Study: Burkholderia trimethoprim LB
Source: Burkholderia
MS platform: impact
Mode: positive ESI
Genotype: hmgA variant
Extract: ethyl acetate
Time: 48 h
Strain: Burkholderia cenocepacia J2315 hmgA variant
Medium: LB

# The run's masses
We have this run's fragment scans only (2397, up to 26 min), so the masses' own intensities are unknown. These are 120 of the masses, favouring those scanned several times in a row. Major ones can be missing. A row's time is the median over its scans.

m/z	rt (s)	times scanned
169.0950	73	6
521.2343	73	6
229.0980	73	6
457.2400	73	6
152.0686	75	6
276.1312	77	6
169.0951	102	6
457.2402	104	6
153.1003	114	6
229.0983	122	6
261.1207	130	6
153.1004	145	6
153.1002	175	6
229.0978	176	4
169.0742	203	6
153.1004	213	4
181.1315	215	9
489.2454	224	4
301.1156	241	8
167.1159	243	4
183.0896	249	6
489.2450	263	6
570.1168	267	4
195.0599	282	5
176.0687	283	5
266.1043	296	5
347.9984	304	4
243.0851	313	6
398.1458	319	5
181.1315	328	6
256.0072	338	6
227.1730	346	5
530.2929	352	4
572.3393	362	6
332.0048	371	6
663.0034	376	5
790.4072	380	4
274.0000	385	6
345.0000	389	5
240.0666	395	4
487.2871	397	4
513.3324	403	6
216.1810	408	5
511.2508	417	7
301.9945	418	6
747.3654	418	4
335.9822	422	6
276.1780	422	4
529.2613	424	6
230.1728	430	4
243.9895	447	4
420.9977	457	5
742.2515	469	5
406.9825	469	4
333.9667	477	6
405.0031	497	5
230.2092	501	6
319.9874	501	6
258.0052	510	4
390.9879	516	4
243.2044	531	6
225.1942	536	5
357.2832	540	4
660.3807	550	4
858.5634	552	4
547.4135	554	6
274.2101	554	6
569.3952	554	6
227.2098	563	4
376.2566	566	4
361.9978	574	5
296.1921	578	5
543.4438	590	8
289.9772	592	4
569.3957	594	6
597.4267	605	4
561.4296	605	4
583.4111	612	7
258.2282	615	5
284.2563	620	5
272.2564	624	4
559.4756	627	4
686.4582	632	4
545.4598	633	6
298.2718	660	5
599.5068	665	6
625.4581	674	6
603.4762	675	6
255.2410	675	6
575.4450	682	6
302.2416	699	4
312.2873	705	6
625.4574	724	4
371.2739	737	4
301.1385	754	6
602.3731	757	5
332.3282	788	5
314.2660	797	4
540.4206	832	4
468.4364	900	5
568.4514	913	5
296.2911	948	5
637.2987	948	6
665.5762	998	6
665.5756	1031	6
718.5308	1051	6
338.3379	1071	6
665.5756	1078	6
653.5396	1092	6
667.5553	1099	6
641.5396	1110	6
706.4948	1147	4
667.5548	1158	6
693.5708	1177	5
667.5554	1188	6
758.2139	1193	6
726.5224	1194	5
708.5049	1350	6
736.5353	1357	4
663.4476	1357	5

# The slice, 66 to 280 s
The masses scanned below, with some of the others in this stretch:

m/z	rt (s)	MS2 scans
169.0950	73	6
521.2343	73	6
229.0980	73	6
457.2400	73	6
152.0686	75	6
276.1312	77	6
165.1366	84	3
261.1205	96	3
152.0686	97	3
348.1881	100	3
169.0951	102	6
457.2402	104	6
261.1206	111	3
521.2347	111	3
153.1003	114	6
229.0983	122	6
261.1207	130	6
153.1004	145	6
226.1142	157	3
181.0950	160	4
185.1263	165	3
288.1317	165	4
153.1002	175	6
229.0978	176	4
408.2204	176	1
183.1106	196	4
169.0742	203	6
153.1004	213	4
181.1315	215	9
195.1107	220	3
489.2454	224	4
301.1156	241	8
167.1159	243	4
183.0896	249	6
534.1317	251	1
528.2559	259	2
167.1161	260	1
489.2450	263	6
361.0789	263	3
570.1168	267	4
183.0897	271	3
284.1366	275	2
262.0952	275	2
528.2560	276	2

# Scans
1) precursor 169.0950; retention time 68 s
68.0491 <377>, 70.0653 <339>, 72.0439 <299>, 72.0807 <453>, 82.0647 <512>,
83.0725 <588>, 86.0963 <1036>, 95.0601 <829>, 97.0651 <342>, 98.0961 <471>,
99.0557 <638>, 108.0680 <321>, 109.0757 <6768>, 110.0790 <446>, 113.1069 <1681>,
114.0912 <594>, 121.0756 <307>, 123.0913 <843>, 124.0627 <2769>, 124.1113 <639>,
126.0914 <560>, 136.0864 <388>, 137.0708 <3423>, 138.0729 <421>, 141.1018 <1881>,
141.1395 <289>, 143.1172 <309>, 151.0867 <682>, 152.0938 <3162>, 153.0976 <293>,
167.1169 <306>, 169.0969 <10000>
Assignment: Ion formula probably C8H13N2O2+. This spectrum alone may not be enough to confirm it. (p = 0.73).
Peak assignments: 169.0969 C8H13N2O2+ (precursor) | 152.0938 C8H12N2O+• | 151.0867 C8H11N2O+ (H2O lost) | 141.1018 C7H13N2O+ (CO lost) | 137.0708 C7H9N2O+ (CH4O lost) | 126.0914 C7H12NO+ (HNCO lost) | 124.0627 C6H8N2O+• | 123.0913 C7H11N2+ (CH2O2 lost) | 121.0756 C7H9N2+ (CH4O2 lost) | 114.0912 C6H12NO+ (C2HNO lost) | 113.1069 C6H13N2+ (C2O2 lost) | 109.0757 C6H9N2+ (C2H4O2 lost) | 99.0557 C4H7N2O+ (C4H6O lost) | 98.0961 C6H12N+ (C2HNO2 lost) | 97.0651 C6H9O+ (C2H4N2O lost) | 95.0601 C5H7N2+ (C3H6O2 lost) | 86.0963 C5H12N+ (C3HNO2 lost) | 82.0647 C5H8N+ (C3H5NO2 lost) | 72.0807 C4H10N+ (C4H3NO2 lost) | 72.0439 C3H6NO+ (C5H7NO lost) | 70.0653 C4H8N+ (C4H5NO2 lost) | 68.0491 C4H6N+

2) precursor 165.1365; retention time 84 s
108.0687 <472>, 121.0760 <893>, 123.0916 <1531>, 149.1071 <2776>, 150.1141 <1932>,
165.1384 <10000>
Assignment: Ion C10H17N2+, likely [M+H]+ of C10H16N2; structure open. (p = 0.90). Likely class: Diazines.
Peak assignments: 165.1384 C10H17N2+ (precursor) | 150.1141 C9H14N2+• | 149.1071 C9H13N2+ (CH4 lost) | 123.0916 C7H11N2+ (C3H6 lost) | 121.0760 C7H9N2+ (C3H8 lost) | 108.0687 C6H8N2+•

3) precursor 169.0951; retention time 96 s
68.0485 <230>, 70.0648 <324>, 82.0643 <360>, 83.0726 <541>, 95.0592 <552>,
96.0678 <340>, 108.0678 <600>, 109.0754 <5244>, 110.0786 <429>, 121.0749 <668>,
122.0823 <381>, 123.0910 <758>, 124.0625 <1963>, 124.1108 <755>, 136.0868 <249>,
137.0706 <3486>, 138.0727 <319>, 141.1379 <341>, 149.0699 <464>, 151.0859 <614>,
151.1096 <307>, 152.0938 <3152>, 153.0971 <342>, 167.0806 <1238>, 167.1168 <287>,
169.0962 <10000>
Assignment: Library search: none. Tentative formulas, best first: C8H13N2O2+ 0.86. The first would be C8H12N2O2 as [M+H]+. Assuming C8H13N2O2+: fragment formulas: 151.0859 C8H11N2O+, 137.0706 C7H9N2O+, 123.0910 C7H11N2+, 109.0754 C6H9N2+, 82.0643 C5H8N+, 70.0648 C4H8N+, 68.0485 C4H6N+. Precursor loses H2O to 151.0859, CH4O to 137.0706, CH2O2 to 123.0910, C2H4O2 to 109.0754.

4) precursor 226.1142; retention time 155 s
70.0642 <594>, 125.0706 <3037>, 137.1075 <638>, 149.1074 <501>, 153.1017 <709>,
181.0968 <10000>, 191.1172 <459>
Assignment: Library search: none. No formula scored well. By mass alone: 149.1074 C9H13N2+, 137.1075 C8H13N2+, 70.0642 C4H8N+.

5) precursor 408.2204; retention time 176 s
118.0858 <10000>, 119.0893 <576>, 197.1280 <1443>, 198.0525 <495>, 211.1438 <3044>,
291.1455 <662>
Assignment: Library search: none. No formula scored well. By mass alone: 118.0858 C5H12NO2+.

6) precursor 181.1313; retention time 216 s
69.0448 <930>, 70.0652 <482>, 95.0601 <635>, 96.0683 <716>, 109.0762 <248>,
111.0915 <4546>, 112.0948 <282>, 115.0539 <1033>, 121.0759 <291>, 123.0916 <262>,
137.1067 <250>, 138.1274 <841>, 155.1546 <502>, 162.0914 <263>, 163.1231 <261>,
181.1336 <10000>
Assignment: Ion C10H17N2O+, likely [M+H]+ of C10H16N2O; structure open. (p = 0.89).
Ranked candidates for C10H16N2O [M+H]+: 2-(2-propan-2-ylimidazol-1-yl)cyclobutan-1-ol, CC(C)c1nccn1C1CCC1O: 12% | other: 88%
Peak assignments: 181.1336 C10H17N2O+ (precursor) | 163.1231 C10H15N2+ (H2O lost) | 138.1274 C9H16N+ (HNCO lost) | 137.1067 C8H13N2+ (C2H4O lost) | 123.0916 C7H11N2+ (C3H6O lost) | 121.0759 C7H9N2+ (C3H8O lost) | 111.0915 C6H11N2+ (C4H6O lost) | 109.0762 C6H9N2+ (C4H8O lost) | 95.0601 C5H7N2+ (C5H10O lost) | 70.0652 C4H8N+ | 69.0448 C3H5N2+

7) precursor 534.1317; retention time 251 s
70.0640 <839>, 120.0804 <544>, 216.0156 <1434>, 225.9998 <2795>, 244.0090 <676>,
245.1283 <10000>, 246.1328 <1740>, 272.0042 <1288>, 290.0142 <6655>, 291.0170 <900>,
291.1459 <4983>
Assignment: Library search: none. Tentative formulas, best first: C23H24N3O12+ 0.20. By mass alone: 120.0804 C8H10N+.

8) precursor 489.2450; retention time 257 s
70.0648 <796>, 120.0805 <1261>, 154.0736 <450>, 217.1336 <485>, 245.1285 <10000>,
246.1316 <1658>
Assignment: Ion formula C28H33N4O4+; adduct and structure open. (p = 1.00).
Peak assignments: 245.1285 C14H17N2O2+ | 217.1336 C13H17N2O+ | 120.0805 C8H10N+ | 70.0648 C4H8N+

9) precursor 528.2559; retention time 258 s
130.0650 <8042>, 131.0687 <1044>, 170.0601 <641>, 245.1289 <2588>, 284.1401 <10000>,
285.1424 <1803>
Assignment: Ion formula C30H34N5O4+; adduct and structure open. (p = 0.96).
Peak assignments: 284.1401 C16H18N3O2+ | 245.1289 C14H17N2O2+ | 170.0601 C11H8NO+ | 130.0650 C9H8N+

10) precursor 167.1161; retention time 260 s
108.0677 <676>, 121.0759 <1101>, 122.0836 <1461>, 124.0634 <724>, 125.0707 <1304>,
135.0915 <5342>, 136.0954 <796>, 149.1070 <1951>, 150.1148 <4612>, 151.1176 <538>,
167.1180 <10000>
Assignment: Ion C9H15N2O+, likely [M+H]+ of C9H14N2O; structure open. (p = 0.88).
Peak assignments: 167.1180 C9H15N2O+ (precursor) | 150.1148 C9H14N2+• | 149.1070 C9H13N2+ (H2O lost) | 135.0915 C8H11N2+ (CH4O lost) | 125.0707 C6H9N2O+ (C3H6 lost) | 124.0634 C6H8N2O+• | 122.0836 C7H10N2+• | 121.0759 C7H9N2+ (C2H6O lost) | 108.0677 C6H8N2+•

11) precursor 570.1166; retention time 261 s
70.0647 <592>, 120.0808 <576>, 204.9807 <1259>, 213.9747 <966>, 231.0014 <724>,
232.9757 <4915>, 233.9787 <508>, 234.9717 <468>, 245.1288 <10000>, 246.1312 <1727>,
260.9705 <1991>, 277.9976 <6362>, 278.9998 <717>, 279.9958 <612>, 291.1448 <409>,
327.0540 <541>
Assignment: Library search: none. Tentative formulas, best first: C29H25NNaO8S+ 0.10. By mass alone: 120.0808 C8H10N+, 70.0647 C4H8N+.

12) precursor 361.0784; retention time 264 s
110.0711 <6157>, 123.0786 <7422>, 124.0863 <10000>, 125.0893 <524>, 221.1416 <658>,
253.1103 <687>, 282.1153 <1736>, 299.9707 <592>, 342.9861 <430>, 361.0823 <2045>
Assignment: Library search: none. Tentative formulas, best first: C12H17N4O7S+ 0.15. By mass alone: 124.0863 C6H10N3+.

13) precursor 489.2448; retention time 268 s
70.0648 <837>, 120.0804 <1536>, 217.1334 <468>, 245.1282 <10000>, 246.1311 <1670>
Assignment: Ion formula C28H33N4O4+; adduct and structure open. (p = 1.00). Likely class: Carboxylic acids and derivatives.
Peak assignments: 245.1282 C14H17N2O2+ | 217.1334 C13H17N2O+ | 120.0804 C8H10N+ | 70.0648 C4H8N+

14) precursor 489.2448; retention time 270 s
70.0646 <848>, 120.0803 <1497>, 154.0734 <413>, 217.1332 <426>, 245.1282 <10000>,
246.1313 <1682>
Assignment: Ion formula C28H33N4O4+; adduct and structure open. (p = 1.00). Likely class: Carboxylic acids and derivatives.
Peak assignments: 245.1282 C14H17N2O2+ | 217.1332 C13H17N2O+ | 120.0803 C8H10N+ | 70.0646 C4H8N+

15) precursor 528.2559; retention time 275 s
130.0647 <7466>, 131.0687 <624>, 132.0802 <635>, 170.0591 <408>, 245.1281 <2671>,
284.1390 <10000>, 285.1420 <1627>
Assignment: Ion formula C30H34N5O4+; adduct and structure open. (p = 0.96).
Peak assignments: 284.1390 C16H18N3O2+ | 245.1281 C14H17N2O2+ | 170.0591 C11H8NO+ | 132.0802 C9H10N+ | 130.0647 C9H8N+

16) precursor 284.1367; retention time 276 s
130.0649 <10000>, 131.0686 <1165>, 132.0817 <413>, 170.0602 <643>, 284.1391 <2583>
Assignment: [M+H]+, C16H17N3O2, O=C1NC(Cc2c[nH]c3ccccc23)C(=O)N2CCCC12, cyclo(L-Trp-L-Pro) [level 2].
Peak assignments: 284.1391 C16H18N3O2+ (precursor) | 170.0602 C11H8NO+ | 130.0649 C9H8N+ indolylmethyl (quinolinium)

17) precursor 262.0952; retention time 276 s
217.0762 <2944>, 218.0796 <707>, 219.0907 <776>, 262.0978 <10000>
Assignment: [M+H]+ of C16H11N3O; best candidate, uncertain: 10H-indolo[3,2-b]quinoline-11-carboxamide, NC(=O)c1c2ccccc2nc2c1[nH]c1ccccc12. (p = 0.64).
Ranked candidates for C16H11N3O [M+H]+: 10H-indolo[3,2-b]quinoline-11-carboxamide, NC(=O)c1c2ccccc2nc2c1[nH]c1ccccc12: 64% | other: 36%
Peak assignments: 262.0978 C16H12N3O+ (precursor) | 219.0907 C15H11N2+ (HNCO lost) | 217.0762 C15H9N2+ (CH3NO lost)

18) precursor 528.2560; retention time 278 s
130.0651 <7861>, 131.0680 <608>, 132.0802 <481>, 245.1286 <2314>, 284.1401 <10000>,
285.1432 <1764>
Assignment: Ion formula C30H34N5O4+; adduct and structure open. (p = 0.96).
Peak assignments: 284.1401 C16H18N3O2+ | 245.1286 C14H17N2O2+ | 132.0802 C9H10N+ | 130.0651 C9H8N+

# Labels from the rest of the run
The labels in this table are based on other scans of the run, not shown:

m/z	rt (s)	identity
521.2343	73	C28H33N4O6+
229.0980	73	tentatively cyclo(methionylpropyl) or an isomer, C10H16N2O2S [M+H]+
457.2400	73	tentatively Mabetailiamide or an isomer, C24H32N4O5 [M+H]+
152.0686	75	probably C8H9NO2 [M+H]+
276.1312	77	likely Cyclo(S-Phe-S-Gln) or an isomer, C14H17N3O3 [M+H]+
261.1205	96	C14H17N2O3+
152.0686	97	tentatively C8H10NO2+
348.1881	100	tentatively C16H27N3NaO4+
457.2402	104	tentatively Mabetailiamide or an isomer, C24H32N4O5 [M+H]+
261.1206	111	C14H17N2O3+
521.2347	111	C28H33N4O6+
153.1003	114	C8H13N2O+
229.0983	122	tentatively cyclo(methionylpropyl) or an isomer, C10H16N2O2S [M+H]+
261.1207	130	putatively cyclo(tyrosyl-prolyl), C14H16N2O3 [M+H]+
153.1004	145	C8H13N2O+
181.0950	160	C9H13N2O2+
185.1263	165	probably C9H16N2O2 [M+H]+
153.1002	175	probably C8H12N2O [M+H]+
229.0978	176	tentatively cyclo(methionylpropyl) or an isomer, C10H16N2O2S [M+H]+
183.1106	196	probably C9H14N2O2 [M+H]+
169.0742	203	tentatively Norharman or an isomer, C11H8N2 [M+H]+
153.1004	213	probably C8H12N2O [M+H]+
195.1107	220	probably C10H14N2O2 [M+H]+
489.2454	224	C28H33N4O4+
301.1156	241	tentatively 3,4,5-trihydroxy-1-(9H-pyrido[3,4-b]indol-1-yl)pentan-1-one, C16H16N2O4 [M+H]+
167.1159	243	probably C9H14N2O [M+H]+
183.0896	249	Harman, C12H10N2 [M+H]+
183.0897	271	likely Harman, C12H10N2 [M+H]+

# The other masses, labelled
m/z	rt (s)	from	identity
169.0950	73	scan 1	tentatively C8H13N2O2+
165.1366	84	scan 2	probably C10H16N2 [M+H]+
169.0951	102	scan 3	unassigned
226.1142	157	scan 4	unassigned
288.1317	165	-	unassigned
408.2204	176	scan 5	unassigned
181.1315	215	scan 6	probably C10H16N2O [M+H]+
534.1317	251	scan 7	unassigned
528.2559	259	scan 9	C30H34N5O4+
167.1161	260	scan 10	probably C9H14N2O [M+H]+
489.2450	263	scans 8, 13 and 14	C28H33N4O4+
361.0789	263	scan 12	unassigned
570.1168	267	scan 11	unassigned
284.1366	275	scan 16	putatively cyclo(L-Trp-L-Pro), C16H17N3O2 [M+H]+
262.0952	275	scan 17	tentatively 10H-indolo[3,2-b]quinoline-11-carboxamide, C16H11N3O [M+H]+
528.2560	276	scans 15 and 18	C30H34N5O4+